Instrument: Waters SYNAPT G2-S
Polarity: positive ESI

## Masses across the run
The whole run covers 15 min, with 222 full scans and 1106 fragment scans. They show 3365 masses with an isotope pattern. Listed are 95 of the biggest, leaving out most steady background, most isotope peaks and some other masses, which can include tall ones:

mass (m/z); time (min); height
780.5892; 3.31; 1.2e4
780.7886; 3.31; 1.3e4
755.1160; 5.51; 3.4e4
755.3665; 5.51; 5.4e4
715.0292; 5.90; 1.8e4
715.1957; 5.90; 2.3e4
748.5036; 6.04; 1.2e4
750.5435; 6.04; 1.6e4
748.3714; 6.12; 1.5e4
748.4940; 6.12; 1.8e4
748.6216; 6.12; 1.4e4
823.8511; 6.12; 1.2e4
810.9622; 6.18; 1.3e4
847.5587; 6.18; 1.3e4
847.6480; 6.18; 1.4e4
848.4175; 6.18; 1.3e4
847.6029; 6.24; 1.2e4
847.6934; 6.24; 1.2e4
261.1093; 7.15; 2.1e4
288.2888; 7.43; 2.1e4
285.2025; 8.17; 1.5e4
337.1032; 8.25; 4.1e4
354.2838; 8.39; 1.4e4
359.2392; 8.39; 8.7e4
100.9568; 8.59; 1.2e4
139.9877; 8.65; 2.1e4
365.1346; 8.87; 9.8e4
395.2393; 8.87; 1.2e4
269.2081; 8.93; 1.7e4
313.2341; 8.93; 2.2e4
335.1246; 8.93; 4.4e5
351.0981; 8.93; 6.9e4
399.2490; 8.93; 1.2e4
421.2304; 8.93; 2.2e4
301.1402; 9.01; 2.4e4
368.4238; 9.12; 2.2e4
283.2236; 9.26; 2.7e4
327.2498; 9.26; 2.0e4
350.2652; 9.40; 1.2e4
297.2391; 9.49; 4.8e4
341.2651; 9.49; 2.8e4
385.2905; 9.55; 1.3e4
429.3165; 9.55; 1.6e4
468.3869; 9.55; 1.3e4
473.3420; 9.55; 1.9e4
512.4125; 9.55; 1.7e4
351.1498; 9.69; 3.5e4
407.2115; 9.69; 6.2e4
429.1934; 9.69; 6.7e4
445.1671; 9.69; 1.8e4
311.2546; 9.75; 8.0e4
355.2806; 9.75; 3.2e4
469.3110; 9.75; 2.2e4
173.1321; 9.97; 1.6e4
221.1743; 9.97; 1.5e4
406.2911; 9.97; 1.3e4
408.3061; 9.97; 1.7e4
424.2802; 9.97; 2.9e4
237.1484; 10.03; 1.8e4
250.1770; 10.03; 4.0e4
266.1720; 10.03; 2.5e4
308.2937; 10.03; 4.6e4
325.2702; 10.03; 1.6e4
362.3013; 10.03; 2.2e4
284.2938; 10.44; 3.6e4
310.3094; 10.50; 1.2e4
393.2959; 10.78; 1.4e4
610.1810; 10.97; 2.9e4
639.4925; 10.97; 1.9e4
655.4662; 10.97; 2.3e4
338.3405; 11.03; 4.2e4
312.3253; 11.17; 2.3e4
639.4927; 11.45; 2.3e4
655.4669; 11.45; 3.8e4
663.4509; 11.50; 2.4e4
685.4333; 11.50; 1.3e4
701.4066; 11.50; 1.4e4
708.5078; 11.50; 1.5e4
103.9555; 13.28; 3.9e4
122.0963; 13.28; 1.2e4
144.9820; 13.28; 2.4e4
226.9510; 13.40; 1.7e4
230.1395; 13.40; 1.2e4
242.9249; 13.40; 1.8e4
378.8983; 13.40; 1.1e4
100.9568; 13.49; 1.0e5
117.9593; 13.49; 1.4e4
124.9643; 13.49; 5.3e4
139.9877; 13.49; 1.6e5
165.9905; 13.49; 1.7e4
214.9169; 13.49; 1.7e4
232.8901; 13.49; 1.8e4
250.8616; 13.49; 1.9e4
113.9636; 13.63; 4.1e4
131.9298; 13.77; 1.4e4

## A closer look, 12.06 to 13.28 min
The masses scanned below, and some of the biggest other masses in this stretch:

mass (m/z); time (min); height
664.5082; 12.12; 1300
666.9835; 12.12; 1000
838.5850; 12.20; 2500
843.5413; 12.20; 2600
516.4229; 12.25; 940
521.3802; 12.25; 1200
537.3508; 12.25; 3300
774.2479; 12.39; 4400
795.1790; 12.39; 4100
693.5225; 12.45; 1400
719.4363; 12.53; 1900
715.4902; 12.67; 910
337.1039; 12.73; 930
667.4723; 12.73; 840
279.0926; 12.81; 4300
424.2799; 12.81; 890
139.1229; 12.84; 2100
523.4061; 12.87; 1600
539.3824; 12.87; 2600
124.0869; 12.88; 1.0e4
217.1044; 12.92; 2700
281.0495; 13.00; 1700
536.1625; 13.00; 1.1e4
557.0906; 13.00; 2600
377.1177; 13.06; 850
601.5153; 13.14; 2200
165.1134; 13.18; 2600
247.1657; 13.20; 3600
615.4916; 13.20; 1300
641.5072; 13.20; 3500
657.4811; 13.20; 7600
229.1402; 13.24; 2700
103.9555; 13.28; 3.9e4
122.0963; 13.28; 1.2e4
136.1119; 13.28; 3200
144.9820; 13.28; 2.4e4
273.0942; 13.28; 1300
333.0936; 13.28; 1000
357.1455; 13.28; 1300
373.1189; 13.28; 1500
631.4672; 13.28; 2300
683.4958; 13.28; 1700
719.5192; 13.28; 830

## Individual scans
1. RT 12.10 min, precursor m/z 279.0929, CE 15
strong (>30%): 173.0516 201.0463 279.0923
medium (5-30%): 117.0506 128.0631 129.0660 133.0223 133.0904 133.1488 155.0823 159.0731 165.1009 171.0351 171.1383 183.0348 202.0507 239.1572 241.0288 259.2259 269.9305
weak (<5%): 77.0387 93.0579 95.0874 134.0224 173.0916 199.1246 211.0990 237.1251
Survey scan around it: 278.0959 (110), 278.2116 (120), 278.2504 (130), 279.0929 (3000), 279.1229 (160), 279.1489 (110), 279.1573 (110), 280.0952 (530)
Triphenylphosphine oxide, O=P(c1ccccc1)(c1ccccc1)c1ccccc1; C18H15OP, [M+H]+. No standard was run. (p = 1.00). Likely class: Benzene and substituted derivatives.
Possible structures for C18H15OP [M+H]+ (probability):
Triphenylphosphine oxide, O=P(c1ccccc1)(c1ccccc1)c1ccccc1: 100%
not listed: 0%
Annotated peaks:
201.0463 C12H10OP+ (*P(=O)(c1ccccc1)c1ccccc1)
279.0923 C18H16OP+ precursor

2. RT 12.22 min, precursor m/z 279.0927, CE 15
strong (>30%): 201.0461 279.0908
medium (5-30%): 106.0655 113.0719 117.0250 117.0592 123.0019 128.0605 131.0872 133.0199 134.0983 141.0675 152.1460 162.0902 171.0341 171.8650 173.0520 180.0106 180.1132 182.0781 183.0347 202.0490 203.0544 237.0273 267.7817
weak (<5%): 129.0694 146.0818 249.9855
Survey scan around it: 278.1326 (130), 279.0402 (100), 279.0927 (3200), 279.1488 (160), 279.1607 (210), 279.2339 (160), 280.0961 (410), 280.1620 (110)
Triphenylphosphine oxide, O=P(c1ccccc1)(c1ccccc1)c1ccccc1; C18H15OP, [M+H]+. No standard was run. (p = 1.00). Likely class: Benzene and substituted derivatives.
Possible structures for C18H15OP [M+H]+ (probability):
Triphenylphosphine oxide, O=P(c1ccccc1)(c1ccccc1)c1ccccc1: 100%
not listed: 0%
Annotated peaks:
201.0461 C12H10OP+ (*P(=O)(c1ccccc1)c1ccccc1)
279.0908 C18H16OP+ precursor

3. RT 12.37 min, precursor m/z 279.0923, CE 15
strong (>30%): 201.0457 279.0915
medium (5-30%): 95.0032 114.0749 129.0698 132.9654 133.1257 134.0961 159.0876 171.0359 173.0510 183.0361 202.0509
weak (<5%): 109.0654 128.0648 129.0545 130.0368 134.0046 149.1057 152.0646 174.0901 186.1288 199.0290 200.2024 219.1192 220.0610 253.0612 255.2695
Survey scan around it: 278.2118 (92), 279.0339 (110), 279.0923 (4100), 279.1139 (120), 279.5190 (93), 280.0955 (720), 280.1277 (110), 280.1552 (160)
Tentatively Triphenylphosphine oxide, O=P(c1ccccc1)(c1ccccc1)c1ccccc1 (C18H15OP, [M+H]+). (p = 0.57). Likely class: Benzene and substituted derivatives. This scan alone may not settle the call.
Possible structures for C18H15OP [M+H]+ (probability):
Triphenylphosphine oxide, O=P(c1ccccc1)(c1ccccc1)c1ccccc1: 57%
not listed: 43%
Annotated peaks:
201.0457 C12H10OP+ (loss of C6H6)
279.0915 C18H16OP+ precursor

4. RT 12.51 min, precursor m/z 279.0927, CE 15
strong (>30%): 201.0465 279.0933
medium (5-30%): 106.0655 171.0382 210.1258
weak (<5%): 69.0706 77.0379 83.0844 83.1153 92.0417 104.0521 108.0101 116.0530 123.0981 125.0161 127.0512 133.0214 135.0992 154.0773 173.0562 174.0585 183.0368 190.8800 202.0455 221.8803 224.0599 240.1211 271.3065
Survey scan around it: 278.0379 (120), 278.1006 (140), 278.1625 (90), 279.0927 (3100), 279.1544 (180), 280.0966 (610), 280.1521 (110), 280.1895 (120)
Tentatively Triphenylphosphine oxide, O=P(c1ccccc1)(c1ccccc1)c1ccccc1 (C18H15OP, [M+H]+). (p = 0.61). Likely class: Benzene and substituted derivatives.
Possible structures for C18H15OP [M+H]+ (probability):
Triphenylphosphine oxide, O=P(c1ccccc1)(c1ccccc1)c1ccccc1: 61%
not listed: 39%
Annotated peaks:
201.0465 C12H10OP+ (loss of C6H6)
279.0933 C18H16OP+ precursor

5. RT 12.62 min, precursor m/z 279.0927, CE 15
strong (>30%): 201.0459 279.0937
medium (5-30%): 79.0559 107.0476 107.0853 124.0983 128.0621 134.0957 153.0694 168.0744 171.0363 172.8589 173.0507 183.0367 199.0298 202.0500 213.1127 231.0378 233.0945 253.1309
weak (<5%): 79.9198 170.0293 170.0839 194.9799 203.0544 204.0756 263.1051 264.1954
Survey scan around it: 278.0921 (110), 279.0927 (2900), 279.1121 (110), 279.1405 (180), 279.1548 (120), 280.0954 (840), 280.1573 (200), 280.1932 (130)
Tentatively Triphenylphosphine oxide, O=P(c1ccccc1)(c1ccccc1)c1ccccc1 (C18H15OP, [M+H]+). (p = 0.61). Likely class: Benzene and substituted derivatives.
Possible structures for C18H15OP [M+H]+ (probability):
Triphenylphosphine oxide, O=P(c1ccccc1)(c1ccccc1)c1ccccc1: 61%
not listed: 39%
Annotated peaks:
199.0298 C12H8OP+ (loss of C6H8)
201.0459 C12H10OP+ (loss of C6H6)
279.0937 C18H16OP+ precursor

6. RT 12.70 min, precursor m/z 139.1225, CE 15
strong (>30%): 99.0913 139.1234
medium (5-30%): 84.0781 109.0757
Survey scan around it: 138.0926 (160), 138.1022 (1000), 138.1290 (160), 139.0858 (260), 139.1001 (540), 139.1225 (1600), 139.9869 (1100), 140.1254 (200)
Likely formula C8H14N2 ([M+H]+, ion C8H15N2+). (p = 0.79) The spectrum may be mixed.
Possible structures for C8H14N2 [M+H]+ (probability):
2,3-bis(ethenyl)piperazine, C=CC1NCCNC1C=C: 7%
N-methyl-1-prop-1-en-2-ylpyrrolidin-2-imine, C=C(C)N1CCCC1=NC: 4%
not listed: 89%
Annotated peaks:
99.0913 C5H11N2+ (loss of C3H4)
109.0757 C6H9N2+ (loss of C2H6)
139.1234 C8H15N2+ precursor

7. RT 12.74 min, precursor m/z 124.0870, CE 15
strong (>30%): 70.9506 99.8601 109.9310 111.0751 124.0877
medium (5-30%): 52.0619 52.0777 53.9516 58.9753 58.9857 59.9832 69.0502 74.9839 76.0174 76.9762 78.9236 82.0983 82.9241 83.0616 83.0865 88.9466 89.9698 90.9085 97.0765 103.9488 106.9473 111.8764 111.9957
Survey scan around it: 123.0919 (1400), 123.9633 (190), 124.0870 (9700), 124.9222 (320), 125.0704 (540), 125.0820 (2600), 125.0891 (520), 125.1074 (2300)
Ion formula C6H10N3+; adduct and structure open. This scan alone may not settle the call. Much of the strong signal is not assigned to this ion.

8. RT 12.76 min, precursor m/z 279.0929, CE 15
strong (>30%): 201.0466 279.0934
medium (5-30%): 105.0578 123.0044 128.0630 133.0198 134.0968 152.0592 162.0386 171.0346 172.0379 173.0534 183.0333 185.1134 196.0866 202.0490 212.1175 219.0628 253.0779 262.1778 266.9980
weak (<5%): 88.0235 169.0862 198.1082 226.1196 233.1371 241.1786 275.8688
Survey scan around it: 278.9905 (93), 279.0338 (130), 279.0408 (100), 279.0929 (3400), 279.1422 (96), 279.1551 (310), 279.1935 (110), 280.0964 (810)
Triphenylphosphine oxide, O=P(c1ccccc1)(c1ccccc1)c1ccccc1; C18H15OP, [M+H]+. No standard was run. (p = 0.96). Likely class: Benzene and substituted derivatives.
Possible structures for C18H15OP [M+H]+ (probability):
Triphenylphosphine oxide, O=P(c1ccccc1)(c1ccccc1)c1ccccc1: 96%
not listed: 4%
Annotated peaks:
201.0466 C12H10OP+ (*P(=O)(c1ccccc1)c1ccccc1)
253.0779 C16H14OP+ (loss of C2H2)
279.0934 C18H16OP+ precursor

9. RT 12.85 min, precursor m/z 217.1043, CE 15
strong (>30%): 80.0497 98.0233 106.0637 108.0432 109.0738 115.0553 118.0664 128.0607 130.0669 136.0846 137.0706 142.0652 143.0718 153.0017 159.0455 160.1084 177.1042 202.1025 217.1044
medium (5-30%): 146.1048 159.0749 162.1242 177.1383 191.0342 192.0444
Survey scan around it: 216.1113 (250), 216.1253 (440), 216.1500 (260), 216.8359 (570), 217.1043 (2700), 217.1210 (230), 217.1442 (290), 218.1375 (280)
Unknown. The spectrum may be mixed.

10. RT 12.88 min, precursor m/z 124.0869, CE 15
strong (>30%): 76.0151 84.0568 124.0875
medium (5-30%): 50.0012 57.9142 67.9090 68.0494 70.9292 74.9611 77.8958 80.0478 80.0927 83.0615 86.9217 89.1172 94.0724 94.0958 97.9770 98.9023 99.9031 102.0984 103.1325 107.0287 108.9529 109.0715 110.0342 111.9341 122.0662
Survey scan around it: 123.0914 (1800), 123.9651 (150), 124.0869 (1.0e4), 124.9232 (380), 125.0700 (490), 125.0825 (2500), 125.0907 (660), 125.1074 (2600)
Ion formula C6H10N3+; adduct and structure open. This scan alone may not settle the call. Much of the strong signal is not assigned to this ion.

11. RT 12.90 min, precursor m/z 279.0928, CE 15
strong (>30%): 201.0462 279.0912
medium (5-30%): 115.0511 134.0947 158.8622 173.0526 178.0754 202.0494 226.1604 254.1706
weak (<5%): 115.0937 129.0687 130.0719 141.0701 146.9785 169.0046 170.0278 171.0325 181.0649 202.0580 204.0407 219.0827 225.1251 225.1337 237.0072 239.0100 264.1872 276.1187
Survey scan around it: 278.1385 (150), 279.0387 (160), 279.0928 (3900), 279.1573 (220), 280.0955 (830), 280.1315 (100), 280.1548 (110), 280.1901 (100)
Tentatively Triphenylphosphine oxide, O=P(c1ccccc1)(c1ccccc1)c1ccccc1 (C18H15OP, [M+H]+). (p = 0.61). Likely class: Benzene and substituted derivatives.
Possible structures for C18H15OP [M+H]+ (probability):
Triphenylphosphine oxide, O=P(c1ccccc1)(c1ccccc1)c1ccccc1: 61%
not listed: 39%
Annotated peaks:
201.0462 C12H10OP+ (loss of C6H6)
279.0912 C18H16OP+ precursor

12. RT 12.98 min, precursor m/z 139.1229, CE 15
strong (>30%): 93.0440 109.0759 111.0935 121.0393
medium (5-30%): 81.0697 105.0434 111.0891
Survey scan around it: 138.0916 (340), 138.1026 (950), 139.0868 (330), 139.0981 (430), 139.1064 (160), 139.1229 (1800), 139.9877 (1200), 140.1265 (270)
Ion formula probably C8H15N2+. Much of the strong signal is not assigned to this ion. The spectrum may be mixed.

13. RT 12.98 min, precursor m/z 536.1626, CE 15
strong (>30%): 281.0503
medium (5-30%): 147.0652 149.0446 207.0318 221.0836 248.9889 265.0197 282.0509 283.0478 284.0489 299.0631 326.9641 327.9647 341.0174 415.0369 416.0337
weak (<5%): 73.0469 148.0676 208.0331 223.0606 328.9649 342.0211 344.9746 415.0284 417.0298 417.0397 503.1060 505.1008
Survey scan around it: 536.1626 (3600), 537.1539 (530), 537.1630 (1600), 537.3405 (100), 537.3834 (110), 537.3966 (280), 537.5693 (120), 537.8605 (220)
Reads as siloxane background ion. (p = 0.95)

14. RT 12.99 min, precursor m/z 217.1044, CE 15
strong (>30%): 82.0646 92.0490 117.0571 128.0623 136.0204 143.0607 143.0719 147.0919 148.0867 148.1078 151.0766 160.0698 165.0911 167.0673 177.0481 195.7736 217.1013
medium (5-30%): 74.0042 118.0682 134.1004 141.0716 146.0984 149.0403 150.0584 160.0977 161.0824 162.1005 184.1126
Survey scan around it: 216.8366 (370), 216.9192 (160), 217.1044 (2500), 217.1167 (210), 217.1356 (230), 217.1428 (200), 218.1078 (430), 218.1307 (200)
No confident match or formula.

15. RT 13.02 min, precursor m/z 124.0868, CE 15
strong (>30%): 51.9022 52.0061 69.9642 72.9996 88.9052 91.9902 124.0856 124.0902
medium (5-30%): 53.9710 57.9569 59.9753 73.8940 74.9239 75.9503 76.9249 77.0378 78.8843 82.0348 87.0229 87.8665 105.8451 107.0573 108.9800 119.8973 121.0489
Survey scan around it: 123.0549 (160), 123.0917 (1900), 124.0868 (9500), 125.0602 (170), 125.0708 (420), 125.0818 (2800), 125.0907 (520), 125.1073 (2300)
Ion formula probably C6H10N3+. This scan alone may not settle the call. Much of the strong signal is not assigned to this ion.

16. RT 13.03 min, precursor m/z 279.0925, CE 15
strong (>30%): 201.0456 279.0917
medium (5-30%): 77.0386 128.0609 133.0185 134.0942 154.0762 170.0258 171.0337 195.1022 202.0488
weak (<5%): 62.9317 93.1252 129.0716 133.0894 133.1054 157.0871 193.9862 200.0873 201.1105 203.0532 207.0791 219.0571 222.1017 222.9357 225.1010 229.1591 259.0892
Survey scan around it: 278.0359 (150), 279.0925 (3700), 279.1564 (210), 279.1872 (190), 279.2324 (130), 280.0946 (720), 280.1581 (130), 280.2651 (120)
Tentatively Triphenylphosphine oxide, O=P(c1ccccc1)(c1ccccc1)c1ccccc1 (C18H15OP, [M+H]+). (p = 0.61). Likely class: Benzene and substituted derivatives.
Possible structures for C18H15OP [M+H]+ (probability):
Triphenylphosphine oxide, O=P(c1ccccc1)(c1ccccc1)c1ccccc1: 61%
not listed: 39%
Annotated peaks:
201.0456 C12H10OP+ (loss of C6H6)
279.0917 C18H16OP+ precursor

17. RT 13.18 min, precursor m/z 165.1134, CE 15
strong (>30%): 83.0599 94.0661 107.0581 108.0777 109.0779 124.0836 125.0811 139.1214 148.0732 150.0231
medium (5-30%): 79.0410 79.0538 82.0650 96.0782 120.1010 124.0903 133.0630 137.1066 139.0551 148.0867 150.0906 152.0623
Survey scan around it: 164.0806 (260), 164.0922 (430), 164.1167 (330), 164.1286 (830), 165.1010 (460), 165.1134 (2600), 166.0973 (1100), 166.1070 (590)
Ion formula probably C8H13N4+. Much of the strong signal is not assigned to this ion. The spectrum may be mixed.

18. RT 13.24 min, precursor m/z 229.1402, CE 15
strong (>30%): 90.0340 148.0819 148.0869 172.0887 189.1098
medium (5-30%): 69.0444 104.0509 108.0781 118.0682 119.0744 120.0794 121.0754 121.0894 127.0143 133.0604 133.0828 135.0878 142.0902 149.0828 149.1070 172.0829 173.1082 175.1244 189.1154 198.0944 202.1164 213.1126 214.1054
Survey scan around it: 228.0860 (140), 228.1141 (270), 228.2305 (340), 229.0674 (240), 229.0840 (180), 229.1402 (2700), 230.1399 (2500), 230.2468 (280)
Not annotated.

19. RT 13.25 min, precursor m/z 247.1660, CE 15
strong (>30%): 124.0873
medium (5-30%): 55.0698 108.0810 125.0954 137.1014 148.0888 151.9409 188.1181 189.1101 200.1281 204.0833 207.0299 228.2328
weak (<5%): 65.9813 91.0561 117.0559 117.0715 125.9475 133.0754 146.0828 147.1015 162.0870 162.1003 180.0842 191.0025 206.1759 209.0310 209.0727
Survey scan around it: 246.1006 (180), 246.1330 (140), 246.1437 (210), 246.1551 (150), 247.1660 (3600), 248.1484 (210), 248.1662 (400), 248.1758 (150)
Ion formula probably C12H19N6+. This spectrum alone may not be enough to confirm it. (p = 0.77).
Annotated peaks:
108.0810 C7H10N+
124.0873 C6H10N3+
188.1181 C11H14N3+ (loss of CH5N3)

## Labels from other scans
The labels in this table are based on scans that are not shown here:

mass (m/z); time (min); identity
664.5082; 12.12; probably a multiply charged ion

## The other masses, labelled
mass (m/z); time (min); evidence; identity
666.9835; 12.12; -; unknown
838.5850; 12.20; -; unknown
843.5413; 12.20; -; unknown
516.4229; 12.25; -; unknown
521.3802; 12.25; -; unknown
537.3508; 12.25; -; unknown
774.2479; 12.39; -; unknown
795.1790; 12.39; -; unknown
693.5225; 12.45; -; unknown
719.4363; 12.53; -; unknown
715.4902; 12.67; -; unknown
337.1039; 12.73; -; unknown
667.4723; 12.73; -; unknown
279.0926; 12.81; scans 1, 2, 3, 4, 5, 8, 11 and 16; Triphenylphosphine oxide, C18H15OP [M+H]+, usually a lab contaminant
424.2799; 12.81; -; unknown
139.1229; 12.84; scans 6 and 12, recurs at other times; probably C8H14N2 [M+H]+ (the spectrum may be mixed) (perhaps background, or a peak's tail)
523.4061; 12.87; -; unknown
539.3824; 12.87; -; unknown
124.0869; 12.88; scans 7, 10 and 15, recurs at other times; probably C6H10N3+ (the spectrum may be mixed) (perhaps background, or a peak's tail)
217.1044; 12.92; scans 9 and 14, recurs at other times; unknown (perhaps background, or a peak's tail)
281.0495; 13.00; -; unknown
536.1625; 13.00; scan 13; probably a siloxane background ion
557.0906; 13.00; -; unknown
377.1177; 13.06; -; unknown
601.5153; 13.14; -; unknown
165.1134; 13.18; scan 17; tentatively C8H13N4+ (the spectrum may be mixed)
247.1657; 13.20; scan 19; tentatively C12H19N6+
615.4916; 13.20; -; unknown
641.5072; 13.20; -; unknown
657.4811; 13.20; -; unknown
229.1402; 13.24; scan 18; unknown
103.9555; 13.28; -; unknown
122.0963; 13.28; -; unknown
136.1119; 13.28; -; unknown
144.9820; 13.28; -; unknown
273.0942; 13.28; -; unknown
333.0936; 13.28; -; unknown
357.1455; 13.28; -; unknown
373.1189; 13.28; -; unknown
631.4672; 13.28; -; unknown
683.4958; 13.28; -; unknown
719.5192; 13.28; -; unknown